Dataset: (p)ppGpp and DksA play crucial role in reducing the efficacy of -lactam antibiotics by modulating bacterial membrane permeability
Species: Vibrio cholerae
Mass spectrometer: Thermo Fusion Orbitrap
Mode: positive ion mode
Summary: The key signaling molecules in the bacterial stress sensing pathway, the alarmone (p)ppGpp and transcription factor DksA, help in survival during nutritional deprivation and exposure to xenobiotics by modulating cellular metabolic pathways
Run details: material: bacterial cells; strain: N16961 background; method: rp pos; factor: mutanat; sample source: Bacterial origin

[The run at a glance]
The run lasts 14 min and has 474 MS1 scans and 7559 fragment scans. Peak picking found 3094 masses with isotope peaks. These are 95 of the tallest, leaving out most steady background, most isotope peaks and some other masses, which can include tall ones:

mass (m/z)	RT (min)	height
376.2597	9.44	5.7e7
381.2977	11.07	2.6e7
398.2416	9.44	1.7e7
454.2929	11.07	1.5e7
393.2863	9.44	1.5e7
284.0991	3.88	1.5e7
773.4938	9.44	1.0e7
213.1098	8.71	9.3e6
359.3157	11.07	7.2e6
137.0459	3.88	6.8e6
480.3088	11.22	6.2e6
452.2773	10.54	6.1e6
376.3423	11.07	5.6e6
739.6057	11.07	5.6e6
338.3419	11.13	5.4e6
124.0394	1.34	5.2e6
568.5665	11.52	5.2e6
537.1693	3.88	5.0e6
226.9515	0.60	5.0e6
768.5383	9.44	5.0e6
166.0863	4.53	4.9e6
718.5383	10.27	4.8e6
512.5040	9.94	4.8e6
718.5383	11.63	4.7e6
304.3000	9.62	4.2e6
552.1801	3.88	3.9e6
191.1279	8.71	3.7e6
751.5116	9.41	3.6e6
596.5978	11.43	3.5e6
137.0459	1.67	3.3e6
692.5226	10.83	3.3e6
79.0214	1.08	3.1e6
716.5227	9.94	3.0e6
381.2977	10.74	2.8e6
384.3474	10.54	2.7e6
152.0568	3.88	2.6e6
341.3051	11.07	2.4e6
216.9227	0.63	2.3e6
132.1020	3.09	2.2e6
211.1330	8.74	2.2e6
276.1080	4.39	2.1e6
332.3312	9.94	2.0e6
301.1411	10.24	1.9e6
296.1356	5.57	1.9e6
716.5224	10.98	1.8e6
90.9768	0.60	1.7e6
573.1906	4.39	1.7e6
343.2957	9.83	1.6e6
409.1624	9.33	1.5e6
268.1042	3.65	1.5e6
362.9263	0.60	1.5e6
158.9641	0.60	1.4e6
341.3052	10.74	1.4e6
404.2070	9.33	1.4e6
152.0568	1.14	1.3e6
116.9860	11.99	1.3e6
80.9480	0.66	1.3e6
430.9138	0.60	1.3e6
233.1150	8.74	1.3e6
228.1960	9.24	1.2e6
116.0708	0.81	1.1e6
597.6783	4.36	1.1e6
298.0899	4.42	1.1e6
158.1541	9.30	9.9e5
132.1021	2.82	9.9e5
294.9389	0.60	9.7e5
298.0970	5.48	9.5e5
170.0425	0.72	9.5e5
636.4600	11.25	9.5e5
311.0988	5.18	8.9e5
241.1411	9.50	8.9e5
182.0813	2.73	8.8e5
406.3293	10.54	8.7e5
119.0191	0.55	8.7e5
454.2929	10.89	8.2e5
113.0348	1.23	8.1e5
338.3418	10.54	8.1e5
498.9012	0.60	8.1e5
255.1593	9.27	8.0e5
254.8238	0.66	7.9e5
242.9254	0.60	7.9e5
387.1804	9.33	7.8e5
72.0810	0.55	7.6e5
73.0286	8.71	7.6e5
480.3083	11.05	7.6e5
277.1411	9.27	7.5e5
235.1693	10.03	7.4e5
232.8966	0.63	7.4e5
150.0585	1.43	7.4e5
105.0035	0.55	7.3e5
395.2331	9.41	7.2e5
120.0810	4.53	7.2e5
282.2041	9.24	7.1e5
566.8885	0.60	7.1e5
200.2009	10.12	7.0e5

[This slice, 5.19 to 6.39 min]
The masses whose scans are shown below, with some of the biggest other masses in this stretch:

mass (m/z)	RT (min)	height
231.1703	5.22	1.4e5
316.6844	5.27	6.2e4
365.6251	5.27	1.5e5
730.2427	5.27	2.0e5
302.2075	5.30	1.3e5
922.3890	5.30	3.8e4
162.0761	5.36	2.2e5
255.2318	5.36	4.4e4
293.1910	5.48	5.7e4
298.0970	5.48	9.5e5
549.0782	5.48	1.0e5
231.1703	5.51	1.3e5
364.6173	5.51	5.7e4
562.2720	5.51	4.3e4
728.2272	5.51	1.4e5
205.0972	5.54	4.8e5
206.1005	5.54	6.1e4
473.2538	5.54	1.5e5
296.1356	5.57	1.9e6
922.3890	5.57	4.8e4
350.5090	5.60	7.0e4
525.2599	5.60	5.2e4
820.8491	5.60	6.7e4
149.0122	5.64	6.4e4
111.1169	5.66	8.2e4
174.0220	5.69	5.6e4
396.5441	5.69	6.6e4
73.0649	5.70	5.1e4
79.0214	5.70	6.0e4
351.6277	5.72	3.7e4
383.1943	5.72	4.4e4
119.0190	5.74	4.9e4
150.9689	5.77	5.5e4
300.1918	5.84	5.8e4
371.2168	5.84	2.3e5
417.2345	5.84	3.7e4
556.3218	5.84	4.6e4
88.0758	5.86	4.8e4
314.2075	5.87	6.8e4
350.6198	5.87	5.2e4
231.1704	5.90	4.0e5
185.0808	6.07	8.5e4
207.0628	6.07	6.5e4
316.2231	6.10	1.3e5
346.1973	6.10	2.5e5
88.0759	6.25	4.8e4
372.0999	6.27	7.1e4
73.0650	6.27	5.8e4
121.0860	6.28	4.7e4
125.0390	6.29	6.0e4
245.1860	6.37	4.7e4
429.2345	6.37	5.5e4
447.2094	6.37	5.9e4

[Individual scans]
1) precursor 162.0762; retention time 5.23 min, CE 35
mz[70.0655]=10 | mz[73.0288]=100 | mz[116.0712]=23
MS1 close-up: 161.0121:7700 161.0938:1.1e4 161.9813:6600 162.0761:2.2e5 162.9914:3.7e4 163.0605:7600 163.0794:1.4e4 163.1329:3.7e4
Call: The ion is C6H12NO4+. Estimated probability 0.99.
Annotated peaks: 70.0655: C4H8N+ (C2H4O4 lost) | 73.0288: C3H5O2+ (C3H7NO2 lost) | 116.0712: C5H10NO2+ (CH2O2 lost)

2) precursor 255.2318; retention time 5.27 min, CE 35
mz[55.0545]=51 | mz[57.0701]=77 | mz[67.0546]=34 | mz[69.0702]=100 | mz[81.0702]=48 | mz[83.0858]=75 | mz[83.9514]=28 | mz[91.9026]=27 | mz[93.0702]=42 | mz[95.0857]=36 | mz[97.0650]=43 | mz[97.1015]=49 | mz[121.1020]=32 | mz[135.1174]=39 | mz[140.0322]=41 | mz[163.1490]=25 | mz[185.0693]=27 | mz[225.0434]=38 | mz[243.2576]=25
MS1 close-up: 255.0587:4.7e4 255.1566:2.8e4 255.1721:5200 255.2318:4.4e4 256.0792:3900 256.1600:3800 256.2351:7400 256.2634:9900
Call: The ion is C16H31O2+. Estimated probability 1.00.
Annotated peaks: 55.0545: C4H7+ | 57.0701: C4H9+ (C12H22O2 lost) | 67.0546: C5H7+ (C11H24O2 lost) | 69.0702: C5H9+ (C11H22O2 lost) | 81.0702: C6H9+ (C10H22O2 lost) | 83.0858: C6H11+ (C10H20O2 lost) | 93.0702: C7H9+ | 95.0857: C7H11+ (C9H20O2 lost) | 97.0650: C6H9O+ (C10H22O lost) | 97.1015: C7H13+ (C9H18O2 lost) | 121.1020: C9H13+ | 135.1174: C10H15+

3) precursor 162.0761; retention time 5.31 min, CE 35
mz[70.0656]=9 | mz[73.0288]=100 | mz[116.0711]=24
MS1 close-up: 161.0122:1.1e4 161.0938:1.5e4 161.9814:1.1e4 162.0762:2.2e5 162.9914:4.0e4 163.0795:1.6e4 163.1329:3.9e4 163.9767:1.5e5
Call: The ion is C6H12NO4+. Estimated probability 0.99.
Annotated peaks: 70.0656: C4H8N+ (C2H4O4 lost) | 73.0288: C3H5O2+ (C3H7NO2 lost) | 116.0711: C5H10NO2+ (CH2O2 lost)

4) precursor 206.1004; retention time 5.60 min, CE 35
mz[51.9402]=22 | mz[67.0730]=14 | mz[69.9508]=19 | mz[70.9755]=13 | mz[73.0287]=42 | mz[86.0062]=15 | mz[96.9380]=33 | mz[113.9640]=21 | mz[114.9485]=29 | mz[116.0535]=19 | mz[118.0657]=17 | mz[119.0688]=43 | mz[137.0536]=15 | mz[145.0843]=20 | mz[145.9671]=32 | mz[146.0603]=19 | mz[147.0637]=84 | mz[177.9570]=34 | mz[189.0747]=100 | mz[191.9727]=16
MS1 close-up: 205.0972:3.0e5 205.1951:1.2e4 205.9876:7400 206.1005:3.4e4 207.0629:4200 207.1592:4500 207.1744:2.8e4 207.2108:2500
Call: The ion is C11H13N2O2+. What was isolated is the M+1 isotope of that ion.

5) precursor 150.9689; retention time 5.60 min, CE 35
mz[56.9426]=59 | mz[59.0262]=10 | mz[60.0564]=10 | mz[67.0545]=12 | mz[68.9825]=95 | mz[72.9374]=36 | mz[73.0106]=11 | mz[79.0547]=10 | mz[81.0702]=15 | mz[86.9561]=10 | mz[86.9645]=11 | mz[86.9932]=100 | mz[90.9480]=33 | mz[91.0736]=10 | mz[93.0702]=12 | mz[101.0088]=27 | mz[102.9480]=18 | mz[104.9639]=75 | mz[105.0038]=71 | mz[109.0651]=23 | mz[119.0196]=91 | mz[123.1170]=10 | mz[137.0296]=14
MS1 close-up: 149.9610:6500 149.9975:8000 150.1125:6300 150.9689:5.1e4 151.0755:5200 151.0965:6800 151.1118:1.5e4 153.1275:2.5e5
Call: Reads as iron adduct ion (FeC2H7O4+). Estimated probability 0.97.

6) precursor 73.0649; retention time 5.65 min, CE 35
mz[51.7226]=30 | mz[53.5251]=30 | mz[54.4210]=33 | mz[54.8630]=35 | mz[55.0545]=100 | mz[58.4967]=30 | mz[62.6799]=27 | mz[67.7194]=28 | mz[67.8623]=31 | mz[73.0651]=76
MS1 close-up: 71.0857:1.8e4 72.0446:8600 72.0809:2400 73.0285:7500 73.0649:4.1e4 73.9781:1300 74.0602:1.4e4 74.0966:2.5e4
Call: The ion is C4H9O+. A better scan would help confirm this. Much of the strong signal is not assigned to this ion.

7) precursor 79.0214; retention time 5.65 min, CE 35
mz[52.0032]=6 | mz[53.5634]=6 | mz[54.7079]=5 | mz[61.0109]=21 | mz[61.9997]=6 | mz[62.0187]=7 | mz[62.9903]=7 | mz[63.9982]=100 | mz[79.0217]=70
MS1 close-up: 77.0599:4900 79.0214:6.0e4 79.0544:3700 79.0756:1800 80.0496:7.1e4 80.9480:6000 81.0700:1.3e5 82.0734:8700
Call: Likely Dimethyl sulfoxide, C[S+](C)[O-] or a close isomer (C2H6OS, [M+H]+). Estimated probability 0.78.
Structure candidates for C2H6OS [M+H]+, most likely first: Dimethyl sulfoxide, C[S+](C)[O-], p=45% | something else, p=55%
Annotated peaks: 61.0109: C2H5S+ (H2O lost) | 62.9903: CH3OS+ (CH4 lost) | 79.0217: C2H7OS+ precursor

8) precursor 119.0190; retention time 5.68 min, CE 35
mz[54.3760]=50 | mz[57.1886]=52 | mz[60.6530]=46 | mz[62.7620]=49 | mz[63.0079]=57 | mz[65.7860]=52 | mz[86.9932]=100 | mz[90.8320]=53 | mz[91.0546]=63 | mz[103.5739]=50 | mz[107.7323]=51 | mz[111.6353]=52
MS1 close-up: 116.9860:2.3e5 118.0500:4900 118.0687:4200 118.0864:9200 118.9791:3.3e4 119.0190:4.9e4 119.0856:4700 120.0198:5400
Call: Reads as magnesium adduct ion (MgC2H7O4+). A better scan would help confirm this. Estimated probability 0.73.

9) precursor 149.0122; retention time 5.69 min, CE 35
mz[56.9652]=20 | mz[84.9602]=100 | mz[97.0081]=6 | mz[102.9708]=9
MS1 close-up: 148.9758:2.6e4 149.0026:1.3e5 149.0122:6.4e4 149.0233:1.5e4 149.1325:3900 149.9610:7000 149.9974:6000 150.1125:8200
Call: Reads as calcium adduct ion (CaC3H9O4+). Estimated probability 0.72. The spectrum may be mixed.

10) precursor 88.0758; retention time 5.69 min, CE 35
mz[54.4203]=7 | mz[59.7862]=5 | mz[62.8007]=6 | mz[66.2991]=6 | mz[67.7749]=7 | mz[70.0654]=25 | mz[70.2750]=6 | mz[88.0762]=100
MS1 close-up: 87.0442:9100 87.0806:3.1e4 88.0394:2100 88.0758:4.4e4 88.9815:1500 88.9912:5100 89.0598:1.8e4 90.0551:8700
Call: The ion is C4H10NO+. A better scan would help confirm this.

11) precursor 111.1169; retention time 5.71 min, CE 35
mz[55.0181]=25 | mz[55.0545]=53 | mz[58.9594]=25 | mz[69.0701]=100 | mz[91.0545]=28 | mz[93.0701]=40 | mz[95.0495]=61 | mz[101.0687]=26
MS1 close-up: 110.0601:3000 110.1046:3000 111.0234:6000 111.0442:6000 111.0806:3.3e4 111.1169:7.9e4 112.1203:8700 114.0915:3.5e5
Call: The ion is C8H15+.

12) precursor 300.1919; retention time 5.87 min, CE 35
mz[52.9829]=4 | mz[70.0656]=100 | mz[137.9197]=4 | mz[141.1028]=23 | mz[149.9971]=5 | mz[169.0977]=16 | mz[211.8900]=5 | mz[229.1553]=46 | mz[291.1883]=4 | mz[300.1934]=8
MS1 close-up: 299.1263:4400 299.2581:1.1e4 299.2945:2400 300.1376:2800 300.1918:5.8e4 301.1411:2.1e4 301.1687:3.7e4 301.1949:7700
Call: Ion C14H26N3O4+, likely [M+H]+ of C14H25N3O4; structure open. Estimated probability 0.97.
Structure candidates for C14H25N3O4 [M+H]+, most likely first: Ala-Pro-Ile, CCC(C)C(NC(=O)C1CCCN1C(=O)C(C)N)C(=O)O, p=48% | Ala-Pro-Leu, CC(C)CC(NC(=O)C1CCCN1C(=O)C(C)N)C(=O)O, p=12% | something else, p=40%
Annotated peaks: 70.0656: C4H8N+ | 141.1028: C7H13N2O+ (C7H13NO3 lost) | 169.0977: C8H13N2O2+ (C6H13NO2 lost) | 229.1553: C11H21N2O3+ (C3H5NO lost) | 300.1934: C14H26N3O4+ precursor

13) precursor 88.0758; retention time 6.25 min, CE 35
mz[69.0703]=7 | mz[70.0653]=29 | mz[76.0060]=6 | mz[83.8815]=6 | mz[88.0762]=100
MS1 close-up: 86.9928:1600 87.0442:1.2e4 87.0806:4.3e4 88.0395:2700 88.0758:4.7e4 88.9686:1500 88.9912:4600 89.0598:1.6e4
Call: Ion C4H10NO+, likely [M+H]+ of C4H9NO; structure open. Estimated probability 0.83.
Structure candidates for C4H9NO [M+H]+, most likely first: 2-(1-Aziridinyl)ethanol, OCCN1CC1, p=14% | 3-aminobut-3-en-2-ol, C=C(N)C(C)O, p=6% | (1-methylaziridin-2-yl)methanol, CN1CC1CO, p=4% | something else, p=76%
Annotated peaks: 70.0653: C4H8N+ (H2O lost) | 88.0762: C4H10NO+ precursor

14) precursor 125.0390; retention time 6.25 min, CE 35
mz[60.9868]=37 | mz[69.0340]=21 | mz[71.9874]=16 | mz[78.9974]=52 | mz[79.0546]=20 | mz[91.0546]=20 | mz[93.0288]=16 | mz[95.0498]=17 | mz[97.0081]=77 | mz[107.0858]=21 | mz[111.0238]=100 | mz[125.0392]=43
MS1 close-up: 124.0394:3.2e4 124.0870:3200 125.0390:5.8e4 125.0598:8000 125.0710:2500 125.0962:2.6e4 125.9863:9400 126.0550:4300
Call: Reads as aluminium adduct ion (AlC2H10O4+). Estimated probability 0.86.

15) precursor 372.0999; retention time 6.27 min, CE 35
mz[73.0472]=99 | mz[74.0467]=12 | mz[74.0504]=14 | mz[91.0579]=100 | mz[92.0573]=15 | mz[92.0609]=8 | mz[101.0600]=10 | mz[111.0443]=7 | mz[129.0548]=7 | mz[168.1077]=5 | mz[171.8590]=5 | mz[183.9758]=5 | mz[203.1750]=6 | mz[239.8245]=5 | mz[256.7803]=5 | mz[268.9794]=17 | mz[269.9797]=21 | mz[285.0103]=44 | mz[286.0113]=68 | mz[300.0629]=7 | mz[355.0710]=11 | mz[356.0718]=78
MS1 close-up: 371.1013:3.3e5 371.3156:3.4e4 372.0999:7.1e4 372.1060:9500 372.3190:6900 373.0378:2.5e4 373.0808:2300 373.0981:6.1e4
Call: Fragments with one fitting formula: 129.0548 C6H9O3+, 111.0443 C6H7O2+, 101.0600 C5H9O2+.

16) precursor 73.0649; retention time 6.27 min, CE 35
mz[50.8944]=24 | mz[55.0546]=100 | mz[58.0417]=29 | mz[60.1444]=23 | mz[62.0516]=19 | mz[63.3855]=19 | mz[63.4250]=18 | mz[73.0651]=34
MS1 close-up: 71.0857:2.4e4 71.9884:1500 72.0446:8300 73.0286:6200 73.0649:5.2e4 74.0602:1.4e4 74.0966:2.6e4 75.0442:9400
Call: Ion C4H9O+, likely [M+H]+ of C4H8O; structure open. Estimated probability 0.71.
Structure candidates for C4H8O [M+H]+, most likely first: 2-methylpropanal, CC(C)C=O, p=33% | Butanone, CCC(C)=O, p=12% | Butanal, CCCC=O, p=7% | something else, p=48%
Annotated peaks: 55.0546: C4H7+ (H2O lost) | 73.0651: C4H9O+ precursor

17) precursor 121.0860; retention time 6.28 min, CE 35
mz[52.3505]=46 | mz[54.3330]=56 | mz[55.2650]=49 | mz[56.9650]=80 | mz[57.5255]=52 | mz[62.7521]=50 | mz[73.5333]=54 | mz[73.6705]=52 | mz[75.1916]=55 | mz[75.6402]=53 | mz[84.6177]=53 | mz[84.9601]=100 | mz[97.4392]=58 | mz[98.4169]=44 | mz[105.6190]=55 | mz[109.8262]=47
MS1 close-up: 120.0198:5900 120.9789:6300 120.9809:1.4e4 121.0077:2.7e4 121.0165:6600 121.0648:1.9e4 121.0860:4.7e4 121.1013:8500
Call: Best ion formula, uncertain: C5H13O3+. Much of the strong signal is not assigned to this ion. The spectrum may be mixed.

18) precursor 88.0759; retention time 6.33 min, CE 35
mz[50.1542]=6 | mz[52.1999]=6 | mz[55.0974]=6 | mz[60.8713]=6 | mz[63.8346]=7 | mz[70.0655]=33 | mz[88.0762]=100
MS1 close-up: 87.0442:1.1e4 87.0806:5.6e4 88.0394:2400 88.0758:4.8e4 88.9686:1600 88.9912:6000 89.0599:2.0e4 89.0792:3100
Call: Ion C4H10NO+, likely [M+H]+ of C4H9NO; structure open. A better scan would help confirm this. Estimated probability 0.71.
Structure candidates for C4H9NO [M+H]+, most likely first: 2-(1-Aziridinyl)ethanol, OCCN1CC1, p=24% | (1-methylaziridin-2-yl)methanol, CN1CC1CO, p=6% | 1,2-dimethylaziridin-2-ol, CN1CC1(C)O, p=5% | something else, p=65%
Annotated peaks: 70.0655: C4H8N+ (H2O lost) | 88.0762: C4H10NO+ precursor

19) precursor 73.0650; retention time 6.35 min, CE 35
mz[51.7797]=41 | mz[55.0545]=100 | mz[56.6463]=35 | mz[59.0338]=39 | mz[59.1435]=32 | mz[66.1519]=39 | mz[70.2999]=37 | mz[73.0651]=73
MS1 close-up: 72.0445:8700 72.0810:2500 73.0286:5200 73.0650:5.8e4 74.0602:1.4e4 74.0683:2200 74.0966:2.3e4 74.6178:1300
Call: The ion is C4H9O+. Much of the strong signal is not assigned to this ion.

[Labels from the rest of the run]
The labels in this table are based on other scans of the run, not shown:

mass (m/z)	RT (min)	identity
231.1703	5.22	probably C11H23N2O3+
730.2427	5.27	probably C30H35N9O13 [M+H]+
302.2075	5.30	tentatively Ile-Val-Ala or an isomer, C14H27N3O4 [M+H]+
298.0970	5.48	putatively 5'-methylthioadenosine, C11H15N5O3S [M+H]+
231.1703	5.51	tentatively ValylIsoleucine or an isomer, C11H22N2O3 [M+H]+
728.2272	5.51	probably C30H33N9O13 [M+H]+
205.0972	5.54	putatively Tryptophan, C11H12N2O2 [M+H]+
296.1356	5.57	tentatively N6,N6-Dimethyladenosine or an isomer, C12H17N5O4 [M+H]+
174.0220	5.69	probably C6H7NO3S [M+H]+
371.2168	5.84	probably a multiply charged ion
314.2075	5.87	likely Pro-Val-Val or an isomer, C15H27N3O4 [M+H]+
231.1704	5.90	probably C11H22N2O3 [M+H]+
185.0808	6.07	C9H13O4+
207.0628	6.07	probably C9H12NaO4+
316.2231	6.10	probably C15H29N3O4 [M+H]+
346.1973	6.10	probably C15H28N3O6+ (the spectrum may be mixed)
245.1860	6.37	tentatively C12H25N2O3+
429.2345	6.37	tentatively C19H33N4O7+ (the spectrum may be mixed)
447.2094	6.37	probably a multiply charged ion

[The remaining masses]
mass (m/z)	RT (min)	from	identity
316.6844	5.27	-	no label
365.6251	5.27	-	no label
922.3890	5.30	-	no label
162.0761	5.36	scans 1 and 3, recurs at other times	C6H12NO4+ (perhaps background, or a peak's tail)
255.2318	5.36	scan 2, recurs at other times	C16H31O2+ (perhaps background, or a peak's tail)
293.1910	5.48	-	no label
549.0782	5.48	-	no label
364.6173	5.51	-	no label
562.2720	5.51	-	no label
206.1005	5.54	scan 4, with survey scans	probably an isotope peak of 205.0972
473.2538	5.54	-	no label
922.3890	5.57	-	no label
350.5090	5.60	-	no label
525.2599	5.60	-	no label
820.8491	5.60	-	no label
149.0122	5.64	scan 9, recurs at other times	probably a calcium adduct ion (perhaps background, or a peak's tail)
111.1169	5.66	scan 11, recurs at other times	probably C8H15+ (perhaps background, or a peak's tail)
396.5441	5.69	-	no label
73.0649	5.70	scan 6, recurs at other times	probably C4H9O+ (the spectrum may be mixed) (perhaps background, or a peak's tail)
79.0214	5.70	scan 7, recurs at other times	likely Dimethyl sulfoxide or an isomer, C2H6OS [M+H]+, usually a lab contaminant (perhaps background, or a peak's tail)
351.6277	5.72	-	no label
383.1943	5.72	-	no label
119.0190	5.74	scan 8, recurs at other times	probably a magnesium adduct ion (perhaps background, or a peak's tail)
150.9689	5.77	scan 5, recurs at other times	probably an iron adduct ion (perhaps background, or a peak's tail)
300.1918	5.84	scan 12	probably C14H25N3O4 [M+H]+
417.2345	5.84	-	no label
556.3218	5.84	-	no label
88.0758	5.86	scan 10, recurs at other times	probably C4H10NO+ (perhaps background, or a peak's tail)
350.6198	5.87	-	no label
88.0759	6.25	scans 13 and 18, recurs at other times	probably C4H9NO [M+H]+ (perhaps background, or a peak's tail)
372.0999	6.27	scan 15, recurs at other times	no label (perhaps background, or a peak's tail)
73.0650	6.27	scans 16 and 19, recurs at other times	probably C4H8O [M+H]+ (perhaps background, or a peak's tail)
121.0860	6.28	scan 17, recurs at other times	tentatively C5H13O3+ (the spectrum may be mixed) (perhaps background, or a peak's tail)
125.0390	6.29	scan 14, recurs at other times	probably an aluminium adduct ion (perhaps background, or a peak's tail)